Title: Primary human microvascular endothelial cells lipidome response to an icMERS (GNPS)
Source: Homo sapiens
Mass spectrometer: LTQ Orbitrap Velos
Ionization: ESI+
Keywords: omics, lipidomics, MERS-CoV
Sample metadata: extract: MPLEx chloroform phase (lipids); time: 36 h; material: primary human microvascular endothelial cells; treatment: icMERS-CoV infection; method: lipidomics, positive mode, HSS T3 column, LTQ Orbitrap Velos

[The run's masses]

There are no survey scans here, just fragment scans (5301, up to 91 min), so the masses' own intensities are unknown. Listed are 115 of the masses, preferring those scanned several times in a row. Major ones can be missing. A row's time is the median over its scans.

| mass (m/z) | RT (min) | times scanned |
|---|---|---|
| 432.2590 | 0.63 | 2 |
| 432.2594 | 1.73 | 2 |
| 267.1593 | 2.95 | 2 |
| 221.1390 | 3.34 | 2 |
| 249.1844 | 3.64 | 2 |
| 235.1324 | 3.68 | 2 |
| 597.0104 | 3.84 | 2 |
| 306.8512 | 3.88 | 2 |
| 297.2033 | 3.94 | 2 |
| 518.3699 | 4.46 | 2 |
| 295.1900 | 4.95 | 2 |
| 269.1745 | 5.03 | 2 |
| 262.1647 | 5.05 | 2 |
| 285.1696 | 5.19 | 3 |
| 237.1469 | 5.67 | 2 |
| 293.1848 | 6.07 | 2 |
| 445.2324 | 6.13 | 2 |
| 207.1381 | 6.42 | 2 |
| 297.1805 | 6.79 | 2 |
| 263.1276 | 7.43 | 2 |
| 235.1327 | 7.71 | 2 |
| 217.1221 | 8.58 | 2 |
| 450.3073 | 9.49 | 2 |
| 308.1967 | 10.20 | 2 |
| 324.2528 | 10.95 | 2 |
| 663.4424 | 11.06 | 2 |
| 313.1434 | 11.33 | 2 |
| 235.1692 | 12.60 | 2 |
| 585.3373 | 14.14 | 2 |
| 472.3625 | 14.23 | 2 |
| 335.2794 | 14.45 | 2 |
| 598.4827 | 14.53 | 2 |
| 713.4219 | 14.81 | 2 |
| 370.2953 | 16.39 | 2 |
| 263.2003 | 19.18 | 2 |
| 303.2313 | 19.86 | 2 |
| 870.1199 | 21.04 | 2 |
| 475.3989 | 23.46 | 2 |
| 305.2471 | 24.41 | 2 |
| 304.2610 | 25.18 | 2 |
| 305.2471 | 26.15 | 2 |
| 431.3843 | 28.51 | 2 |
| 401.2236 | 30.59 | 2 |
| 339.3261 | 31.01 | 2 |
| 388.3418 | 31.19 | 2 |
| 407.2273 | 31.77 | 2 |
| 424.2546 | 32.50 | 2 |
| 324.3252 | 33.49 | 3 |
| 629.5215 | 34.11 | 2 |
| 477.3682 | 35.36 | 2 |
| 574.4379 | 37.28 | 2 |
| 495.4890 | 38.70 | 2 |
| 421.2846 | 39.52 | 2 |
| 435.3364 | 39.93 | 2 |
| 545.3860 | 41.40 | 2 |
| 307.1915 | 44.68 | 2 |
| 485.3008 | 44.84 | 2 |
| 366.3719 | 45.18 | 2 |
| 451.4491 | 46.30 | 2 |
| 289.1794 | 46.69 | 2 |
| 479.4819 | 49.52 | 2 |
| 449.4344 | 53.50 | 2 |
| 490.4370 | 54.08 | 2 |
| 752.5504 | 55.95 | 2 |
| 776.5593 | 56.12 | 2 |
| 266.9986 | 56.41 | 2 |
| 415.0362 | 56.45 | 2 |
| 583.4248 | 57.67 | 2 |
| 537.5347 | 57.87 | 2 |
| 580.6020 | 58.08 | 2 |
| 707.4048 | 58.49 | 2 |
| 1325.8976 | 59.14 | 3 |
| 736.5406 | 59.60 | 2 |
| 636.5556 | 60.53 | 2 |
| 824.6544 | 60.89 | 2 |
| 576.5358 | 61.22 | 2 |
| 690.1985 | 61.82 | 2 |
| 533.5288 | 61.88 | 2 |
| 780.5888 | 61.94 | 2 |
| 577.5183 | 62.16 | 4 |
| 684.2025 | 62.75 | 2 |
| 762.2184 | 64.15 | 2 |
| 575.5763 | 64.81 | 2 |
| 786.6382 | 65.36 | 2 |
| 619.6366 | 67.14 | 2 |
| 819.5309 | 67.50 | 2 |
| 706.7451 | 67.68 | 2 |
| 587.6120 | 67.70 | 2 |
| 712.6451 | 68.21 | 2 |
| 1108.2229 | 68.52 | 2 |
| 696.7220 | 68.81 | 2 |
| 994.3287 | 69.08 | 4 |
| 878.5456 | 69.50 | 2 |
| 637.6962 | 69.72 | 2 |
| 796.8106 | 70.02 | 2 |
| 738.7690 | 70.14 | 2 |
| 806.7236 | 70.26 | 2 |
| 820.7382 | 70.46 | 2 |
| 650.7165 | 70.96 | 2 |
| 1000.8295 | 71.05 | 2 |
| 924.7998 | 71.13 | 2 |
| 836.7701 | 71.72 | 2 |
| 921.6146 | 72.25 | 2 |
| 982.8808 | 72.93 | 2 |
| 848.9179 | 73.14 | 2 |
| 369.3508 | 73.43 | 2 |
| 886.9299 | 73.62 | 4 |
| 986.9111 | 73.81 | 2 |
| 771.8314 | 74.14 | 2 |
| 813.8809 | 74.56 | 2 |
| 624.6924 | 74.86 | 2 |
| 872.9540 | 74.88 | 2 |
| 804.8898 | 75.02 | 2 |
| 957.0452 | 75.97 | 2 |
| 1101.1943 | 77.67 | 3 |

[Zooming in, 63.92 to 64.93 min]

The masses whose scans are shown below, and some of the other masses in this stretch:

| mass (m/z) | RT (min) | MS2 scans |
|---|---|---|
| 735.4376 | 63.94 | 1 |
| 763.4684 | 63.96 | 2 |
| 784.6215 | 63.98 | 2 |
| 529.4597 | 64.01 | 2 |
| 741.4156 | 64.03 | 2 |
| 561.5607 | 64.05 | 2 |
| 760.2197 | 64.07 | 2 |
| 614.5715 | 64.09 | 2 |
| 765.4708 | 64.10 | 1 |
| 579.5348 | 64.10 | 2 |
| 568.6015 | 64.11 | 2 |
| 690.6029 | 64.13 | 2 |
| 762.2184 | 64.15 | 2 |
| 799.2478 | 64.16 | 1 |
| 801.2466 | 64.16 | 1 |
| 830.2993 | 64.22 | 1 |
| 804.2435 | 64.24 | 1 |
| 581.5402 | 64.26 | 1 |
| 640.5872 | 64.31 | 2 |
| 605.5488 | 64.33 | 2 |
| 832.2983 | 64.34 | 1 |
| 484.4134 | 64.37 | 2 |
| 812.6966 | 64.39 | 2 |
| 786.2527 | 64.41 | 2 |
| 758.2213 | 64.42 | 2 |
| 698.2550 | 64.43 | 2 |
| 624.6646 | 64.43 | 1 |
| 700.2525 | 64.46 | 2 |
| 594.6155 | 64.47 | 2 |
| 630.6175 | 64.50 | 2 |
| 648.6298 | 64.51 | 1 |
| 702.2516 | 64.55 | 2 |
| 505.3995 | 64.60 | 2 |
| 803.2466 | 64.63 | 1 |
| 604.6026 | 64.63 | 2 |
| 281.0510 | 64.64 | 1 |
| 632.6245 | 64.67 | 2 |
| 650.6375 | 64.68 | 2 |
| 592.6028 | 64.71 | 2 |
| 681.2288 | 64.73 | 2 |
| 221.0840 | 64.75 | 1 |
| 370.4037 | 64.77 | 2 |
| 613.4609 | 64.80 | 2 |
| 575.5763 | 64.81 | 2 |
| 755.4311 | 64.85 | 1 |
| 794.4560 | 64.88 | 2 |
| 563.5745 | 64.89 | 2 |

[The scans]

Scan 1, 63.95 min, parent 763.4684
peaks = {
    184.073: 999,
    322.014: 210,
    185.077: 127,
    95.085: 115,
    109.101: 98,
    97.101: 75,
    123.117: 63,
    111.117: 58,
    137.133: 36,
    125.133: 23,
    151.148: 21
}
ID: By mass alone: 123.117 C9H15+, 111.117 C8H15+, 109.101 C8H13+, 97.101 C7H13+, 95.085 C7H11+.

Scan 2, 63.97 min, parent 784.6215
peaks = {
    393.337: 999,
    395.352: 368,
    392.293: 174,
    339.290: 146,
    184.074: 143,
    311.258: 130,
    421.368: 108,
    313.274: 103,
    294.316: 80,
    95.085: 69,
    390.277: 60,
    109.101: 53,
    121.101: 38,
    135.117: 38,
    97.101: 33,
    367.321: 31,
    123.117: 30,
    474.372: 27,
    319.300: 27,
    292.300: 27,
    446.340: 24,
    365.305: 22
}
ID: Ion formula C45H87NO7P+; adduct and structure open.
Assigned peaks:
  95.085 C7H11+
  109.101 C8H13+
  184.074 C5H15NO4P+
  294.316 C20H40N+
  311.258 C19H35O3+
  313.274 C19H37O3+
  339.290 C21H39O3+
  390.277 C20H41NO4P+
  393.337 C25H45O3+
  395.352 C25H47O3+
  421.368 C27H49O3+

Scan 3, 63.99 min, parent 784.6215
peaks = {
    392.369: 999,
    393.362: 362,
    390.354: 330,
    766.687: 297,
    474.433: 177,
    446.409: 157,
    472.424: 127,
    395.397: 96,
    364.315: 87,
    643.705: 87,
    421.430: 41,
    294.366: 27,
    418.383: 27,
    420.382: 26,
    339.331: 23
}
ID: Ion formula C45H87NO7P+; adduct and structure open. A better scan would help confirm this.

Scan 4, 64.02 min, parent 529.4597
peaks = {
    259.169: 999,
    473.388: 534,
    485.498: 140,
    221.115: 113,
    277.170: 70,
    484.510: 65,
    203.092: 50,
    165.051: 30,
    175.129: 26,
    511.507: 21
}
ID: Tentatively CCCCCCCCCCCCCCCCCCOC(=O)C=Cc1cc(C(C)(C)C)c(O)c(C(C)(C)C)c1 or a related isomer (C35H60O3, [M+H]+). A better scan would help confirm this.
Assigned peaks:
  259.169 C17H23O2+

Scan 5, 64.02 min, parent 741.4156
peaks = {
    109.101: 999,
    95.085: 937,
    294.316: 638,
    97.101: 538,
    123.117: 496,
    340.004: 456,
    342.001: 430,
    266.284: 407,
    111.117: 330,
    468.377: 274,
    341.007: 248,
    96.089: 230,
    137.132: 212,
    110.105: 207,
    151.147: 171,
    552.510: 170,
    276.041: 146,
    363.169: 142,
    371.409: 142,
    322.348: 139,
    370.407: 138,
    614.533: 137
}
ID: By mass alone: 137.132 C10H17+, 123.117 C9H15+, 111.117 C8H15+, 109.101 C8H13+, 97.101 C7H13+, 95.085 C7H11+.

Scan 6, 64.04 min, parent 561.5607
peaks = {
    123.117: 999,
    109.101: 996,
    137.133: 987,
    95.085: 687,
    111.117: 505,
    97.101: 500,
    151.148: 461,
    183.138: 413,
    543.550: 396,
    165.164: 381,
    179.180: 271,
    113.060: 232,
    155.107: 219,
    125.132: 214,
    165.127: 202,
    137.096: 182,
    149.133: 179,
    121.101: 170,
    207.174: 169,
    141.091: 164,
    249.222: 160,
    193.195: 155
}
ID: Tentative composition C38H73O2+.
Assigned peaks:
  95.085 C7H11+
  97.101 C7H13+
  109.101 C8H13+
  111.117 C8H15+
  113.060 C6H9O2+
  121.101 C9H13+
  123.117 C9H15+
  125.132 C9H17+
  137.096 C9H13O+
  137.133 C10H17+
  141.091 C8H13O2+
  149.133 C11H17+
  151.148 C11H19+
  155.107 C9H15O2+
  165.127 C11H17O+
  165.164 C12H21+
  179.180 C13H23+
  183.138 C11H19O2+
  193.195 C14H25+
  207.174 C14H23O+
  249.222 C17H29O+
  543.550 C38H71O+ loss of H2O

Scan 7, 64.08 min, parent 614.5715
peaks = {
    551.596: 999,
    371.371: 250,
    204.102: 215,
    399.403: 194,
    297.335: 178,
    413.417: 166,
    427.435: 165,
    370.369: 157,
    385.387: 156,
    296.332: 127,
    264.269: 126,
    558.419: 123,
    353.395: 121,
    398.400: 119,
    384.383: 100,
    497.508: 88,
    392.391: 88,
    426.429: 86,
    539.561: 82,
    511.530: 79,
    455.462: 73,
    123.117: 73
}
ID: Tentative composition C37H76NO5+. A better scan would help confirm this.

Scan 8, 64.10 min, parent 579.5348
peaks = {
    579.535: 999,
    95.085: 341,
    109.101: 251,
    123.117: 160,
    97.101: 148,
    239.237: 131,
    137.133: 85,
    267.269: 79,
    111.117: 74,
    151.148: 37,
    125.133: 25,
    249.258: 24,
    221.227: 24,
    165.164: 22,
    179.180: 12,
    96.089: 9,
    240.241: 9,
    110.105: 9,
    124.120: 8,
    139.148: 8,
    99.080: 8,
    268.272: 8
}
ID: Ion formula C37H71O4+; adduct and structure open.
Assigned peaks:
  95.085 C7H11+
  97.101 C7H13+
  109.101 C8H13+
  111.117 C8H15+
  123.117 C9H15+
  125.133 C9H17+
  137.133 C10H17+
  151.148 C11H19+
  165.164 C12H21+
  221.227 C16H29+
  239.237 C16H31O+
  249.258 C18H33+
  267.269 C18H35O+
  579.535 precursor

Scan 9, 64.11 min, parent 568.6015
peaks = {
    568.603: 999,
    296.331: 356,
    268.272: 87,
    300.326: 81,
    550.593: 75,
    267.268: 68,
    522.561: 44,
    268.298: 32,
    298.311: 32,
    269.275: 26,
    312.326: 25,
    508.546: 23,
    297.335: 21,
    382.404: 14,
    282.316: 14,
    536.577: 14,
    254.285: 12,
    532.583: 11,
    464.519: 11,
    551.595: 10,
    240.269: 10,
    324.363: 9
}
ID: C37H78NO2+ fits the precursor's mass; [M+H]+ of C37H77NO2. Structure not assigned.
Assigned peaks:
  267.268 C18H35O+
  296.331 C20H42N+
  298.311 C19H40NO+
  300.326 C19H42NO+
  312.326 C20H42NO+
  508.546 C34H70NO+ loss of C3H8O
  522.561 C35H72NO+ loss of C2H6O
  550.593 C37H76NO+ loss of H2O
  568.603 precursor

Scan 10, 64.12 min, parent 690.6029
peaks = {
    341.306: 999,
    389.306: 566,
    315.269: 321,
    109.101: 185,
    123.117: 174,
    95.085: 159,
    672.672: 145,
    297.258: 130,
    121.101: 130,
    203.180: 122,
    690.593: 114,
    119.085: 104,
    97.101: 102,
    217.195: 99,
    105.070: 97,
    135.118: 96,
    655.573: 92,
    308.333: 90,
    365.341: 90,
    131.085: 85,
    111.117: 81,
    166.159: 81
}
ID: Ion formula C43H80NO5+; adduct and structure open.
Assigned peaks:
  95.085 C7H11+
  97.101 C7H13+
  105.070 C8H9+
  109.101 C8H13+
  111.117 C8H15+
  119.085 C9H11+
  121.101 C9H13+
  123.117 C9H15+
  131.085 C10H11+
  135.118 C10H15+
  166.159 C11H20N+
  203.180 C15H23+
  217.195 C16H25+
  297.258 C22H33+
  315.269 C22H35O+
  341.306 C21H41O3+
  365.341 C24H45O2+
  389.306 C25H41O3+

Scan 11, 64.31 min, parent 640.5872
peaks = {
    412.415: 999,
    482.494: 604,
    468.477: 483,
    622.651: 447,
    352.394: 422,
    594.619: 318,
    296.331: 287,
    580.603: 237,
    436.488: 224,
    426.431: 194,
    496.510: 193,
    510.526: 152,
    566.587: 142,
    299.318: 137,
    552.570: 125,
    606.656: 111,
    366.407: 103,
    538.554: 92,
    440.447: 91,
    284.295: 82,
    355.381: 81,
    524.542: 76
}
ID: Ion formula C39H78NO5+; adduct and structure open.
Assigned peaks:
  284.295 C18H38NO+
  296.331 C20H42N+
  352.394 C24H50N+
  412.415 C26H54NO2+
  426.431 C27H56NO2+
  436.488 C30H62N+
  440.447 C28H58NO2+
  468.477 C30H62NO2+ loss of C9H16O3
  482.494 C31H64NO2+ loss of C8H14O3
  496.510 C32H66NO2+ loss of C7H12O3
  510.526 C33H68NO2+ loss of C6H10O3
  524.542 C34H70NO2+ loss of C5H8O3
  538.554 C35H72NO2+ loss of C4H6O3
  552.570 C36H74NO2+ loss of C3H4O3
  566.587 C37H76NO2+ loss of C2H2O3

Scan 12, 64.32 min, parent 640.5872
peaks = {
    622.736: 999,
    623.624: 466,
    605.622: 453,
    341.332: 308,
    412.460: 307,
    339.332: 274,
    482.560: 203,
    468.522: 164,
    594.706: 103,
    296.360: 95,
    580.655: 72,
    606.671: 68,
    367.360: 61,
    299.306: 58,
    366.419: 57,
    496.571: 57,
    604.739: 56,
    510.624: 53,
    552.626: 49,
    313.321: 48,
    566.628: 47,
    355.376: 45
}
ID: Tentative composition C39H78NO5+. Some main peaks are unassigned, so the spectrum may be mixed.

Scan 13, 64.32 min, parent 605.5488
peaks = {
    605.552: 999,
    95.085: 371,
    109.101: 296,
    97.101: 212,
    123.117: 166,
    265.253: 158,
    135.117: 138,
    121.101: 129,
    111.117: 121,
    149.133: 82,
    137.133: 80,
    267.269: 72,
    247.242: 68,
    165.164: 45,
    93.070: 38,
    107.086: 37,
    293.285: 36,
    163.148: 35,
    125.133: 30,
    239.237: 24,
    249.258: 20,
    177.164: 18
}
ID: Likely formula C39H74O5 ([M+H-H2O]+, ion C39H73O4+). Class: Glycerolipids.
Assigned peaks:
  93.070 C7H9+
  95.085 C7H11+
  97.101 C7H13+
  107.086 C8H11+
  109.101 C8H13+
  111.117 C8H15+
  121.101 C9H13+
  123.117 C9H15+
  125.133 C9H17+
  135.117 C10H15+
  137.133 C10H17+
  149.133 C11H17+
  163.148 C12H19+
  165.164 C12H21+
  177.164 C13H21+
  239.237 C16H31O+
  247.242 C18H31+
  249.258 C18H33+
  265.253 C18H33O+
  267.269 C18H35O+
  293.285 C20H37O+
  605.552 precursor

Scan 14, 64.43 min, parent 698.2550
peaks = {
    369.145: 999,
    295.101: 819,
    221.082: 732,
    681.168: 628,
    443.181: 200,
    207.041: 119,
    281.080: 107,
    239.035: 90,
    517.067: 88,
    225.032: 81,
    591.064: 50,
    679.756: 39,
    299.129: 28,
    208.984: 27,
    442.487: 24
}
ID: Reads as siloxane background ion. A better scan would help confirm this.

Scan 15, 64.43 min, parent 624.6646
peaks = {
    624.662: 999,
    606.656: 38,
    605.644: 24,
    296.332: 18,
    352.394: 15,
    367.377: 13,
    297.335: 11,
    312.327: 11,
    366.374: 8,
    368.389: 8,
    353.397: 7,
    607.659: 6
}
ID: Likely formula C41H85NO2 ([M+H]+, ion C41H86NO2+).
Assigned peaks:
  296.332 C20H42N+
  312.327 C20H42NO+
  352.394 C24H50N+
  368.389 C24H50NO+
  606.656 C41H84NO+ loss of H2O
  624.662 precursor

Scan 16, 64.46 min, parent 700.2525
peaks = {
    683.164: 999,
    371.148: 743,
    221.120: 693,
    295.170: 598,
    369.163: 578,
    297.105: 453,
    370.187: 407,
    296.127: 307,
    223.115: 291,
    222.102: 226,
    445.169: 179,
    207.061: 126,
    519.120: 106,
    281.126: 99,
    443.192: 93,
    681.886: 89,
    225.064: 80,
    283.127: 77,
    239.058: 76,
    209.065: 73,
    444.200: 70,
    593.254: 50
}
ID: Reads as siloxane background ion. A better scan would help confirm this.

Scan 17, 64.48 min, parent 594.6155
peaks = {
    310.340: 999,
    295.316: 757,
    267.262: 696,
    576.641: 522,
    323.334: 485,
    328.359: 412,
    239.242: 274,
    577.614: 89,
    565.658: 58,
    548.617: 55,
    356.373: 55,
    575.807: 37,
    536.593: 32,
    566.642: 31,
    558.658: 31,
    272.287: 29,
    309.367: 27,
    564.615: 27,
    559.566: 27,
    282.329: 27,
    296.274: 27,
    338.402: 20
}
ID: Tentative composition C39H80NO2+. A better scan would help confirm this. Some main peaks are unassigned, so the spectrum may be mixed.

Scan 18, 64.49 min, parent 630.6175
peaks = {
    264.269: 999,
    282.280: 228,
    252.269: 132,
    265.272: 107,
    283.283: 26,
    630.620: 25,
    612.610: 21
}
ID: Ion formula C42H80NO2+; adduct and structure open.
Assigned peaks:
  252.269 C17H34N+
  264.269 C18H34N+
  282.280 C18H36NO+
  630.620 precursor

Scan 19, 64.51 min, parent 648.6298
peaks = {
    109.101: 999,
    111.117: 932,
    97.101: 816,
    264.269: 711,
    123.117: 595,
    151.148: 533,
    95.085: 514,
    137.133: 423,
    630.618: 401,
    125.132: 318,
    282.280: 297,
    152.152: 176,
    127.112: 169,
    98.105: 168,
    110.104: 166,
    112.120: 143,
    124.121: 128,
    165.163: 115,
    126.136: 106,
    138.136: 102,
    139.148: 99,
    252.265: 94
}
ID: The fragments point to ceramide: Cer 18:1;O2/24:1, C42H81NO3, [M+H]+.
Assigned peaks:
  95.085 C7H11+
  97.101 C7H13+
  109.101 C8H13+
  111.117 C8H15+
  123.117 C9H15+
  125.132 C9H17+
  127.112 C8H15O+
  137.133 C10H17+
  139.148 C10H19+
  151.148 C11H19+
  165.163 C12H21+
  264.269 C18H34N+
  282.280 C18H36NO+
  630.618 C42H80NO2+ loss of H2O

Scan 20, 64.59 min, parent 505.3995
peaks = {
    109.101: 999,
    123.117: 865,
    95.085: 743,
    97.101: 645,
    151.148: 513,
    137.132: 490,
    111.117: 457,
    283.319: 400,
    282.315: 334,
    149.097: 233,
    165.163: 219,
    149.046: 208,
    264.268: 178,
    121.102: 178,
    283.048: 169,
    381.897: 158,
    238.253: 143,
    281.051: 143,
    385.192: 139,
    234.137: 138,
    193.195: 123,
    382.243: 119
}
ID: Reads as siloxane background ion. A better scan would help confirm this.

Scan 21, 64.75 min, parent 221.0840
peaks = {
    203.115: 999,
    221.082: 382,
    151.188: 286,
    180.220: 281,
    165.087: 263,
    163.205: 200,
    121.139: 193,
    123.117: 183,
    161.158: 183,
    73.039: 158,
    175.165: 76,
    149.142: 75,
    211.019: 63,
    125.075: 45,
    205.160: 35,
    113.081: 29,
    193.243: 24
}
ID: By mass alone: 123.117 C9H15+.

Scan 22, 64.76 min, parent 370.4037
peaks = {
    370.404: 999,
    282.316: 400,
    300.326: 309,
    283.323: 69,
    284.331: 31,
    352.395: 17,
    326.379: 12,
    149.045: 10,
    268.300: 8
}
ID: Ion formula C24H52NO+; adduct and structure open.
Assigned peaks:
  282.316 C19H40N+ loss of C5H12O
  284.331 C19H42N+ loss of C5H10O
  300.326 C19H42NO+ loss of C5H10
  352.395 C24H50N+ loss of H2O
  370.404 precursor

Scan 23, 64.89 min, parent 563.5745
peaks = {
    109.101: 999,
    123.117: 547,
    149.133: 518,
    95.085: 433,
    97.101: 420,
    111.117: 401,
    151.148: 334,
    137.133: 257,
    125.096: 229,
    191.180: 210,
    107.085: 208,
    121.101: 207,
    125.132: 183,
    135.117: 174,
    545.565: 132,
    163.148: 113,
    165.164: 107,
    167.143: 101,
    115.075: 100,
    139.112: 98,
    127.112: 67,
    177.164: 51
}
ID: Likely formula C38H74O2 ([M+H]+, ion C38H75O2+).
Assigned peaks:
  95.085 C7H11+
  97.101 C7H13+
  107.085 C8H11+
  109.101 C8H13+
  111.117 C8H15+
  115.075 C6H11O2+
  121.101 C9H13+
  123.117 C9H15+
  125.096 C8H13O+
  125.132 C9H17+
  127.112 C8H15O+
  135.117 C10H15+
  137.133 C10H17+
  139.112 C9H15O+
  149.133 C11H17+
  151.148 C11H19+
  163.148 C12H19+
  165.164 C12H21+
  167.143 C11H19O+
  177.164 C13H21+
  191.180 C14H23+
  545.565 C38H73O+ loss of H2O

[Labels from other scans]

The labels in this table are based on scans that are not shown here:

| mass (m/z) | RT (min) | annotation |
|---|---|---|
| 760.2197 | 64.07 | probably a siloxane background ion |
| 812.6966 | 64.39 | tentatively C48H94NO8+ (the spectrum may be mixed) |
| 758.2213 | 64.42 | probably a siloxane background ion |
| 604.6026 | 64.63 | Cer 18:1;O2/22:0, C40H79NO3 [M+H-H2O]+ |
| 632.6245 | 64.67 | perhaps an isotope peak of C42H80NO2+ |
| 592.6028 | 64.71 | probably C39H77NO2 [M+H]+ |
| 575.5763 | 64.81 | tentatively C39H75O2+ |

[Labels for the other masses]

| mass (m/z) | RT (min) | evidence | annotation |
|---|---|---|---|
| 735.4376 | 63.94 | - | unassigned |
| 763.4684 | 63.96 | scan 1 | unassigned |
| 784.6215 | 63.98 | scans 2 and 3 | C45H87NO7P+ |
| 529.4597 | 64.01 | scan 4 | tentatively CCCCCCCCCCCCCCCCCCOC(=O)C=Cc1cc(C(C)(C)C)c(O)c(C(C)(C)C)c1 or an isomer, C35H60O3 [M+H]+, usually a lab contaminant |
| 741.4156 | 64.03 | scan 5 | unassigned |
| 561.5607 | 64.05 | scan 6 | tentatively C38H73O2+ |
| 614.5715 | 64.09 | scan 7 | tentatively C37H76NO5+ |
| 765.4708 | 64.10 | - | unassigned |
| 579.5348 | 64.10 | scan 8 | C37H71O4+ |
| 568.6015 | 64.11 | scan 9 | probably C37H77NO2 [M+H]+ |
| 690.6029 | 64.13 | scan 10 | C43H80NO5+ |
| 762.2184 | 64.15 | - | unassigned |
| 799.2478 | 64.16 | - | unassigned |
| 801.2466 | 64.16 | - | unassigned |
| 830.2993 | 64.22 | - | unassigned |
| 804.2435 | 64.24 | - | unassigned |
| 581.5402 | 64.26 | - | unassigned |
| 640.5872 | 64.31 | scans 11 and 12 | C39H78NO5+ |
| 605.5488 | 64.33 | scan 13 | probably C39H74O5 [M+H-H2O]+ |
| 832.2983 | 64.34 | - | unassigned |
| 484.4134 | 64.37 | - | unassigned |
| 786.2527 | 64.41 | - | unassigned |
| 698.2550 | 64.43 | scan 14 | probably a siloxane background ion |
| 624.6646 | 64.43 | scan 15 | probably C41H85NO2 [M+H]+ |
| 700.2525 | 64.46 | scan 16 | probably a siloxane background ion |
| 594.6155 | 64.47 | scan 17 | tentatively C39H80NO2+ (the spectrum may be mixed) |
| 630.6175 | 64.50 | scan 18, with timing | probably [M+H-H2O]+ of the molecule that gives 648.6298 (Cer 18:1;O2/24:1) |
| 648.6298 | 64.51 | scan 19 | Cer 18:1;O2/24:1, C42H81NO3 [M+H]+ |
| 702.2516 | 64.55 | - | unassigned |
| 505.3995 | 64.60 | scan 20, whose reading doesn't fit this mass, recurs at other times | unassigned (perhaps background, or a peak's tail) |
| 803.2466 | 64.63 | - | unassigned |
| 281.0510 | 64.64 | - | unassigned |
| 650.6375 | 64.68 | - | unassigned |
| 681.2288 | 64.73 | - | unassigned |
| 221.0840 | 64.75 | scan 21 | unassigned |
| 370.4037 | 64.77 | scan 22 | C24H52NO+ |
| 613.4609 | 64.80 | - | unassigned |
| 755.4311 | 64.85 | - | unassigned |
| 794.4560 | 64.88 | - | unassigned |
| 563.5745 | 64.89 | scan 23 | probably C38H74O2 [M+H]+ |

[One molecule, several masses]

- At 64.51 min, 2 masses probably come from one molecule, Cer 18:1;O2/24:1 (C42H81NO3): 648.6298 [M+H]+ and 630.6175 [M+H-H2O]+.